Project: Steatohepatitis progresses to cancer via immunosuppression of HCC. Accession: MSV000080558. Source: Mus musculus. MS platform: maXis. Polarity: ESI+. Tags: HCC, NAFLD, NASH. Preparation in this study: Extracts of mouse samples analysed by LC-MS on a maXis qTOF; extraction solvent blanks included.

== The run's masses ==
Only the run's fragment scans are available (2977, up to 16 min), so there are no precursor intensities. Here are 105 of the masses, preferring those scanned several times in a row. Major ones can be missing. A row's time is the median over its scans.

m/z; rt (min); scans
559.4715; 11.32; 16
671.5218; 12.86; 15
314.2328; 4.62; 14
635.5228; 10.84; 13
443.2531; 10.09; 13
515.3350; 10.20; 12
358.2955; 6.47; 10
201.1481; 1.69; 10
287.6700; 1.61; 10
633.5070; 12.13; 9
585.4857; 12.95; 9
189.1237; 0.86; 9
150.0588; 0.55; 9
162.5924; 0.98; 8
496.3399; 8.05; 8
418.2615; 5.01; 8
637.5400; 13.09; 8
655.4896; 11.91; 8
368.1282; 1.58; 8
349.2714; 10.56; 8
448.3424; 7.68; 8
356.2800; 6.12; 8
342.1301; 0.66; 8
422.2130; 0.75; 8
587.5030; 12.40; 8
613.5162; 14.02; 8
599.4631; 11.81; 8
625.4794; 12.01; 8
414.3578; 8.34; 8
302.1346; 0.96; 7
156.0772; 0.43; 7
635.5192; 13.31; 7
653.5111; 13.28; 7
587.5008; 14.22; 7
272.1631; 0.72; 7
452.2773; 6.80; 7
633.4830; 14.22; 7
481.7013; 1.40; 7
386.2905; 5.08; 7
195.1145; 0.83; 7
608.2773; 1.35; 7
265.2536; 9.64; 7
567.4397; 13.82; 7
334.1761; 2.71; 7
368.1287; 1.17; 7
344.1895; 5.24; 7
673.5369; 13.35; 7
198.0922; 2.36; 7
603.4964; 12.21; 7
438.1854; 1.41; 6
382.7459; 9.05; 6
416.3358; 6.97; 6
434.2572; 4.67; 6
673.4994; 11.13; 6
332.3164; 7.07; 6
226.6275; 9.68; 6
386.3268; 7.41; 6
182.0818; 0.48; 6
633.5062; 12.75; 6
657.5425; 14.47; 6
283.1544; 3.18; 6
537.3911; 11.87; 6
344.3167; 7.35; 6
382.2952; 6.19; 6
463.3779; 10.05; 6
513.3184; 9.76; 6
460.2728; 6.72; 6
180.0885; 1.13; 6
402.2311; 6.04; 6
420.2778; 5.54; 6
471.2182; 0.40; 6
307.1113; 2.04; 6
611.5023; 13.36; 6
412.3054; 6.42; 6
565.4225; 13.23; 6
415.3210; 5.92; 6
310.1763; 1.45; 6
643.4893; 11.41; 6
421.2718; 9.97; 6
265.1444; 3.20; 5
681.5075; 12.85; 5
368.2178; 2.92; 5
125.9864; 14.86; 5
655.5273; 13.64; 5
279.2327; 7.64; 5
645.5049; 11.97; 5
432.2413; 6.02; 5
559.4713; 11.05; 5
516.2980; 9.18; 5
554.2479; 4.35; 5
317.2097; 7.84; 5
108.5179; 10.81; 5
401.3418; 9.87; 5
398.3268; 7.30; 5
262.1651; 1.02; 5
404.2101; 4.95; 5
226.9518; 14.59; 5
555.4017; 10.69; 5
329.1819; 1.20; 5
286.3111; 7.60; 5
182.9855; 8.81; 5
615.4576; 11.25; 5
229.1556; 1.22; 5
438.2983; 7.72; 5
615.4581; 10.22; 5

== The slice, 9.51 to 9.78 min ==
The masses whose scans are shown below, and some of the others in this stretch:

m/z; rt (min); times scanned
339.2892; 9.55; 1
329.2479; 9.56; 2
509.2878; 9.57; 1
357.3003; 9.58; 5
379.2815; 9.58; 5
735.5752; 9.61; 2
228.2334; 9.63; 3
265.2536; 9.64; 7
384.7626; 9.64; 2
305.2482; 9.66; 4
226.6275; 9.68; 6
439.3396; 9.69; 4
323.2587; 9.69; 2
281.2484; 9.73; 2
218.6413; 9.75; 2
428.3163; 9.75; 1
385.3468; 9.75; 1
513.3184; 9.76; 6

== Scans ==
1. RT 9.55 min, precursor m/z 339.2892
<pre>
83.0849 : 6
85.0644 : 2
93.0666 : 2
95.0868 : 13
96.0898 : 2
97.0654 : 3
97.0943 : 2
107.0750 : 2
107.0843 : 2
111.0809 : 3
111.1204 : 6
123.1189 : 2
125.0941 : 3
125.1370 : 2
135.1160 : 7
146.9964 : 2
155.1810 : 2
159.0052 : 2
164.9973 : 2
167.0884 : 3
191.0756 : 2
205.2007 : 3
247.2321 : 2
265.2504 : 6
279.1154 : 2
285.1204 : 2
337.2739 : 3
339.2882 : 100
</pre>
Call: Composition C21H39O3+; not identified further.

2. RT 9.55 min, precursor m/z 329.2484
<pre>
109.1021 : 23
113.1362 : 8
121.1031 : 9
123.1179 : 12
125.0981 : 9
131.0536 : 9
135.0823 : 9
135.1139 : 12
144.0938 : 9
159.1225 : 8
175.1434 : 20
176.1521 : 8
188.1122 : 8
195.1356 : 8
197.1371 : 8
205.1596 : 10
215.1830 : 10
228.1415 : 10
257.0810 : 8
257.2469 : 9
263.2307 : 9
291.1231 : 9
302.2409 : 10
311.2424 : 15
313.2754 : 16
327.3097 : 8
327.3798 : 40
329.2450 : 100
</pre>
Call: Low-mass fragments fit 123.1179 C9H15+, 109.1021 C8H13+. Formula: undetermined. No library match.

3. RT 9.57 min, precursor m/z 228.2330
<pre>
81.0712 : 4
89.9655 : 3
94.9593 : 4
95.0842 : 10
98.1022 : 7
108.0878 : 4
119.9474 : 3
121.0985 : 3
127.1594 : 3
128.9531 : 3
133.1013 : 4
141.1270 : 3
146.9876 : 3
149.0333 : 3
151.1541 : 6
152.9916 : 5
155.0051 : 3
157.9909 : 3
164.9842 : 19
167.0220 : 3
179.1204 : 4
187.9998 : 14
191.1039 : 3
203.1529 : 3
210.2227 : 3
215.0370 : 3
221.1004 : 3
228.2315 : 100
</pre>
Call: Tentative composition C14H30NO+. A better scan would help confirm this.

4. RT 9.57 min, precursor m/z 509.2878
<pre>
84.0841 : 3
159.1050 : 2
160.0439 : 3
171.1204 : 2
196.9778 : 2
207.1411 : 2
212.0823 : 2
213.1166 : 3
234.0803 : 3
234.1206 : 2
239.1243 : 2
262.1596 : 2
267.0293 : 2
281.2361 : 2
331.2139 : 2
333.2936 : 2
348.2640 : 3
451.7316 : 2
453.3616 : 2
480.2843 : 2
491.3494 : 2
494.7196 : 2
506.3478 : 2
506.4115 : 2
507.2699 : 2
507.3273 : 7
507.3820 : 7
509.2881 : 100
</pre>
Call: Tentative composition C29H42NaO6+. A better scan would help confirm this.

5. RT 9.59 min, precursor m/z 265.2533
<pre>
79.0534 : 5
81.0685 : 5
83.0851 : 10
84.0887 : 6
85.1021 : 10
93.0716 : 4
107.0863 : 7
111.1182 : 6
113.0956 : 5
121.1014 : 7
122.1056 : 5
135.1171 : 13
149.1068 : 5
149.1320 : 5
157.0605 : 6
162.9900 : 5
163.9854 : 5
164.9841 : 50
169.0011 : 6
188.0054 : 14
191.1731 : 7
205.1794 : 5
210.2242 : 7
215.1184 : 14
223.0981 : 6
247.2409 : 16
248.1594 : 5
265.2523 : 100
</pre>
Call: Tentative composition C18H33O+.

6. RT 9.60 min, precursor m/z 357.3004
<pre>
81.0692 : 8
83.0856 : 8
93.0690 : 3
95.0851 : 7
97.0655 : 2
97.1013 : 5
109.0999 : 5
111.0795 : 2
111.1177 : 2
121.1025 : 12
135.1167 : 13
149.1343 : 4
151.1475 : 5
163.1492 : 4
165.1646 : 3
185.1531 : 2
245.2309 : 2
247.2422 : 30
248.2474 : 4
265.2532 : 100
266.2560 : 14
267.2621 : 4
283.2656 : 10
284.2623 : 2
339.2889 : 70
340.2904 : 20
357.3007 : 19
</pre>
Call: Lipid MG 18:1 (C21H40O4, [M+H]+), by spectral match. Double-bond position and branching are not determined. (monoacylglycerol).
Assigned peaks:
- 81.0692 = C6H9+
- 83.0856 = C6H11+
- 93.0690 = C7H9+
- 95.0851 = C7H11+
- 97.0655 = C6H9O+
- 97.1013 = C7H13+
- 111.0795 = C7H11O+
- 111.1177 = C8H15+
- 135.1167 = C10H15+
- 151.1475 = C11H19+
- 163.1492 = C12H19+
- 165.1646 = C12H21+
- 247.2422 = C18H31+
- 265.2532 = C18H33O+ (loss of C3H8O3)
- 339.2889 = C21H39O3+ (loss of H2O)
- 357.3007 = precursor

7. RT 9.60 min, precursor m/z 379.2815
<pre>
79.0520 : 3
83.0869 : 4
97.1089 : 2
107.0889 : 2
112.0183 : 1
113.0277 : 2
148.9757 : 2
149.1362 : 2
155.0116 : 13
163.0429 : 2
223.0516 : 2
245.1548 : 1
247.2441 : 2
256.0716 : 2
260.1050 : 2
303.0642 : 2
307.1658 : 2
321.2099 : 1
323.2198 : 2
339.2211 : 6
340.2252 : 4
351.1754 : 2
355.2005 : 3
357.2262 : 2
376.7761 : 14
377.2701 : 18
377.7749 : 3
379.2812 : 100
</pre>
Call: Comes out with scan 6, and together they fit one molecule, C21H40O4, as [M+H]+ there and [M+Na]+ here. That would make the ion C21H40NaO4+.

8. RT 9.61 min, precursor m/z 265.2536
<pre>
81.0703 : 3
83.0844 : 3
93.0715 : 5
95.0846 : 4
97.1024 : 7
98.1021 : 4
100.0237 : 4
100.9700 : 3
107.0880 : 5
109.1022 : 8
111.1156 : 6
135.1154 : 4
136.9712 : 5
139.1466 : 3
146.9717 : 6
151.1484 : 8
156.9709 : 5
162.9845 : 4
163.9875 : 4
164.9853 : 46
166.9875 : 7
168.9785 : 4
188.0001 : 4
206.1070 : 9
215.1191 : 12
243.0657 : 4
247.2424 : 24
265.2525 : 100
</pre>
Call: Tentative composition C18H33O+.

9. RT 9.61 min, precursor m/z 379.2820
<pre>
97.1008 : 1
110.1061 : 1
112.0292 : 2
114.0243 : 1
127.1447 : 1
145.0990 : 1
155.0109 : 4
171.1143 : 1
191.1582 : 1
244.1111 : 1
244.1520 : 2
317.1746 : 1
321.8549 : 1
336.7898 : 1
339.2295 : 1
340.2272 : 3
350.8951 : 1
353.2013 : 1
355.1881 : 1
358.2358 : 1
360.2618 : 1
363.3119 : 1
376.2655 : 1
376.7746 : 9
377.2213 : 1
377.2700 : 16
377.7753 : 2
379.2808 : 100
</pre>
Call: Appears at about the same time as scan 6, and the two masses fit one molecule, C21H40O4, as [M+H]+ there and [M+Na]+ here. So this ion is probably C21H40NaO4+.

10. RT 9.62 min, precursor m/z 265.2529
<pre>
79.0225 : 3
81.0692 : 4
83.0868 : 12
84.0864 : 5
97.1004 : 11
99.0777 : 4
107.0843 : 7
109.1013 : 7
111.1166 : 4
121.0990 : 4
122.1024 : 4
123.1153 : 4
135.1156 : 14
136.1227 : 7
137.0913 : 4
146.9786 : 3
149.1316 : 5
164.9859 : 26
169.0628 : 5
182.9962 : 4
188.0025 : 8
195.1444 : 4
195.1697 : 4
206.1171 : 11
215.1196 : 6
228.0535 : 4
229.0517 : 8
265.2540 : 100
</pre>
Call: Tentative composition C18H33O+.

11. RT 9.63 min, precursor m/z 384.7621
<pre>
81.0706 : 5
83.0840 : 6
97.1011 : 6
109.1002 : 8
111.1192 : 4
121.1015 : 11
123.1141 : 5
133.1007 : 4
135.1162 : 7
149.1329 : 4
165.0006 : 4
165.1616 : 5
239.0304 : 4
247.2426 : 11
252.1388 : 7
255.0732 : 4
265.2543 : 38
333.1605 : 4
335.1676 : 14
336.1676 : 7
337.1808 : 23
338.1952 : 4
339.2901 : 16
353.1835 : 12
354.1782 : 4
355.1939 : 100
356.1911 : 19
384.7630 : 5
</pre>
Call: Low-mass fragments fit 121.1015 C9H13+, 97.1011 C7H13+. Formula: undetermined. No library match.

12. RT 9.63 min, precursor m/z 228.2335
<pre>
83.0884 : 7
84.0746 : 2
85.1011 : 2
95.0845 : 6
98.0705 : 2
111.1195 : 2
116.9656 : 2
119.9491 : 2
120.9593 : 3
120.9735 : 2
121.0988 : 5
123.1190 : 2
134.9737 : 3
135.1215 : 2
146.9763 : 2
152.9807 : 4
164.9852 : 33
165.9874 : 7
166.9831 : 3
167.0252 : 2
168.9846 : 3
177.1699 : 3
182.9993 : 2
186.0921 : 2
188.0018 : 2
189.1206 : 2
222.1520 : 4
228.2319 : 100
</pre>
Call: Tentative composition C14H30NO+. A better scan would help confirm this.

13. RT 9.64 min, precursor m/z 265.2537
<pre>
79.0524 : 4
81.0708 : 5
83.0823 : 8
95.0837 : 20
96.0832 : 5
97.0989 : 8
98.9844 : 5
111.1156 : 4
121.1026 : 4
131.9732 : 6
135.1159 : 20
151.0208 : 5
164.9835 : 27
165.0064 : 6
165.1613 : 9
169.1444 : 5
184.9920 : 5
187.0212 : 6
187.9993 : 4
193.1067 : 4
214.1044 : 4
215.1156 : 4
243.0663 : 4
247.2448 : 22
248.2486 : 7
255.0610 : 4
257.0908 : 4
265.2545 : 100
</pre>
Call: Tentative composition C18H33O+.

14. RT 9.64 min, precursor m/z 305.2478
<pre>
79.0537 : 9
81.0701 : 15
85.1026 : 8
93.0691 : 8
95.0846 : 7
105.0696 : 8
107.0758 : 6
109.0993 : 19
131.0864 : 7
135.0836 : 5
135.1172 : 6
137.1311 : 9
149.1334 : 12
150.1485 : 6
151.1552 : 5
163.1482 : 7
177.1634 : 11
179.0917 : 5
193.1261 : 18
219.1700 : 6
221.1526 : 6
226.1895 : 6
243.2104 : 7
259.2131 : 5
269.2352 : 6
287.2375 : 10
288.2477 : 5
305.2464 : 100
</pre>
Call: Composition C20H33O2+; not identified further.

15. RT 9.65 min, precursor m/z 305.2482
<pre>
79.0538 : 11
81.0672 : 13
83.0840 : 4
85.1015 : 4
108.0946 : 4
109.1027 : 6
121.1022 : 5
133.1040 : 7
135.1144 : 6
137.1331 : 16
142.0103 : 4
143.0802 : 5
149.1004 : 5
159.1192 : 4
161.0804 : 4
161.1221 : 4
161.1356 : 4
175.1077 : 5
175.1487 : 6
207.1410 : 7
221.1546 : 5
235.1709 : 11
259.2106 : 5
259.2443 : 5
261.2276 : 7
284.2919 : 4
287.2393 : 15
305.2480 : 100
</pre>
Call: Composition C20H33O2+; not identified further.

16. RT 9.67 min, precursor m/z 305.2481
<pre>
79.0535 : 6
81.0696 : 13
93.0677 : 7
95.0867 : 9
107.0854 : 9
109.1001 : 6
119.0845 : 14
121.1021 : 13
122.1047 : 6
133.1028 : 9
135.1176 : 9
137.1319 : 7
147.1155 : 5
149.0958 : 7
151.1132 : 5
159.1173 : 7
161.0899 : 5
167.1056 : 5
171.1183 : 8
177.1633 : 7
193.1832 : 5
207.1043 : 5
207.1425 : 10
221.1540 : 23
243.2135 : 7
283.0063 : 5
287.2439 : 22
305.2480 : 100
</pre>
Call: Composition C20H33O2+; not identified further.

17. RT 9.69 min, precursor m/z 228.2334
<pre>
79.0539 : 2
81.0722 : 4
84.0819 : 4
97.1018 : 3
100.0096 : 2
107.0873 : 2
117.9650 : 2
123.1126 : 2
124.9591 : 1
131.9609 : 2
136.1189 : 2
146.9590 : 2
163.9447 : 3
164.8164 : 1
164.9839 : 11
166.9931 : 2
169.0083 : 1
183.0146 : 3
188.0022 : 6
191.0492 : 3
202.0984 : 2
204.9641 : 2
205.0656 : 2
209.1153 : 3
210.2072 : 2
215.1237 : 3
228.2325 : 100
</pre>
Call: Tentative composition C14H30NO+. A better scan would help confirm this.

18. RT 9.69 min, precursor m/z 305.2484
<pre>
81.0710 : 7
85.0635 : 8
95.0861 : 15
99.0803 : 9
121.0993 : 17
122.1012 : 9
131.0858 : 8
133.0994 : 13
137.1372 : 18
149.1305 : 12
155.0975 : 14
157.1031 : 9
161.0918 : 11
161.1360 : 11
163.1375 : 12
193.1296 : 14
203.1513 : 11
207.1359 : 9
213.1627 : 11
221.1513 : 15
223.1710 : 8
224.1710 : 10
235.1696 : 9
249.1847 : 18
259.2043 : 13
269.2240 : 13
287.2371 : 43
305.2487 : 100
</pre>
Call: Composition C20H33O2+; not identified further.

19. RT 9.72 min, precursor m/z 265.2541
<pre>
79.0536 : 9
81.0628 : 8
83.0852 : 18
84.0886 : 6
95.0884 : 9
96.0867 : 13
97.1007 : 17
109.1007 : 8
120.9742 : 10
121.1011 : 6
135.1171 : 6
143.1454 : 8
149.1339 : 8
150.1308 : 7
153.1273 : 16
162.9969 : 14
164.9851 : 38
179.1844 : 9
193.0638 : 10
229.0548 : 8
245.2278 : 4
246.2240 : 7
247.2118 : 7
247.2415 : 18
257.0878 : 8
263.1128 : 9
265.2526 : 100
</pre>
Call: Composition C18H33O+; not identified further. A better scan would help confirm this.

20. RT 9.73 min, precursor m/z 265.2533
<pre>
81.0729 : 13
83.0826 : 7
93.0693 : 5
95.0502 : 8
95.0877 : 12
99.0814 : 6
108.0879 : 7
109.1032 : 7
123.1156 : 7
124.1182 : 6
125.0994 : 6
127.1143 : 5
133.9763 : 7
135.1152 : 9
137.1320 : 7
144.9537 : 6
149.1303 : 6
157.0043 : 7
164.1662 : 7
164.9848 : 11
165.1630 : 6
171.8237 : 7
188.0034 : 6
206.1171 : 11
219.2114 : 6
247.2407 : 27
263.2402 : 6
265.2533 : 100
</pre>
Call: Composition C18H33O+; not identified further.

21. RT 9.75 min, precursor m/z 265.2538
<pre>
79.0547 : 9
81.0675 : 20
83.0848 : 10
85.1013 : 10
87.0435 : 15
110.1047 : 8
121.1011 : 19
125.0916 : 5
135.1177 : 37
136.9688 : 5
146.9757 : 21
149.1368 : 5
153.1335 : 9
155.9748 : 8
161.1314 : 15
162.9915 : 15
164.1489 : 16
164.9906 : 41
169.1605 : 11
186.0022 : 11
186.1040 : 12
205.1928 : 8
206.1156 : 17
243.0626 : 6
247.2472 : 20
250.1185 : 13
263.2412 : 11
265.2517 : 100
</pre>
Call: Composition C18H33O+; not identified further. A better scan would help confirm this. Much of the strong signal is not assigned to this ion.

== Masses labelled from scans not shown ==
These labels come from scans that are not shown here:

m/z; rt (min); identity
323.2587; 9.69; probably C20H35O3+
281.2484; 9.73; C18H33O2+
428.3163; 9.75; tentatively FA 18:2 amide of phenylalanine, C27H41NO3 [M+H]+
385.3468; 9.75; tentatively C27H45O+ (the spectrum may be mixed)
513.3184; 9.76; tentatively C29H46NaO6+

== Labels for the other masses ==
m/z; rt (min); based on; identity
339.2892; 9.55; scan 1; probably C21H39O3+
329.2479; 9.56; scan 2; no label
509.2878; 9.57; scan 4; tentatively C29H42NaO6+
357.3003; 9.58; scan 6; putatively MG 18:1, C21H40O4 [M+H]+
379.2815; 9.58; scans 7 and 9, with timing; probably [M+Na]+ of the molecule that gives 357.3003 (putatively MG 18:1)
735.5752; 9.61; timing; probably [2M+Na]+ of the molecule that gives 357.3003 (putatively MG 18:1)
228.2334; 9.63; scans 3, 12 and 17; tentatively C14H30NO+
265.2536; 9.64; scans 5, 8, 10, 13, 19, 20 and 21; tentatively C18H33O+
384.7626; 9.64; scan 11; no label
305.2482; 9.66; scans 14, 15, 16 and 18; probably C20H33O2+
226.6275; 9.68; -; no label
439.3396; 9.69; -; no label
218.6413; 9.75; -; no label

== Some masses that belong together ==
- At 9.58 min, 3 masses probably come from one molecule, putatively MG 18:1 (C21H40O4): 357.3003 [M+H]+, 379.2815 [M+Na]+ and 735.5752 [2M+Na]+.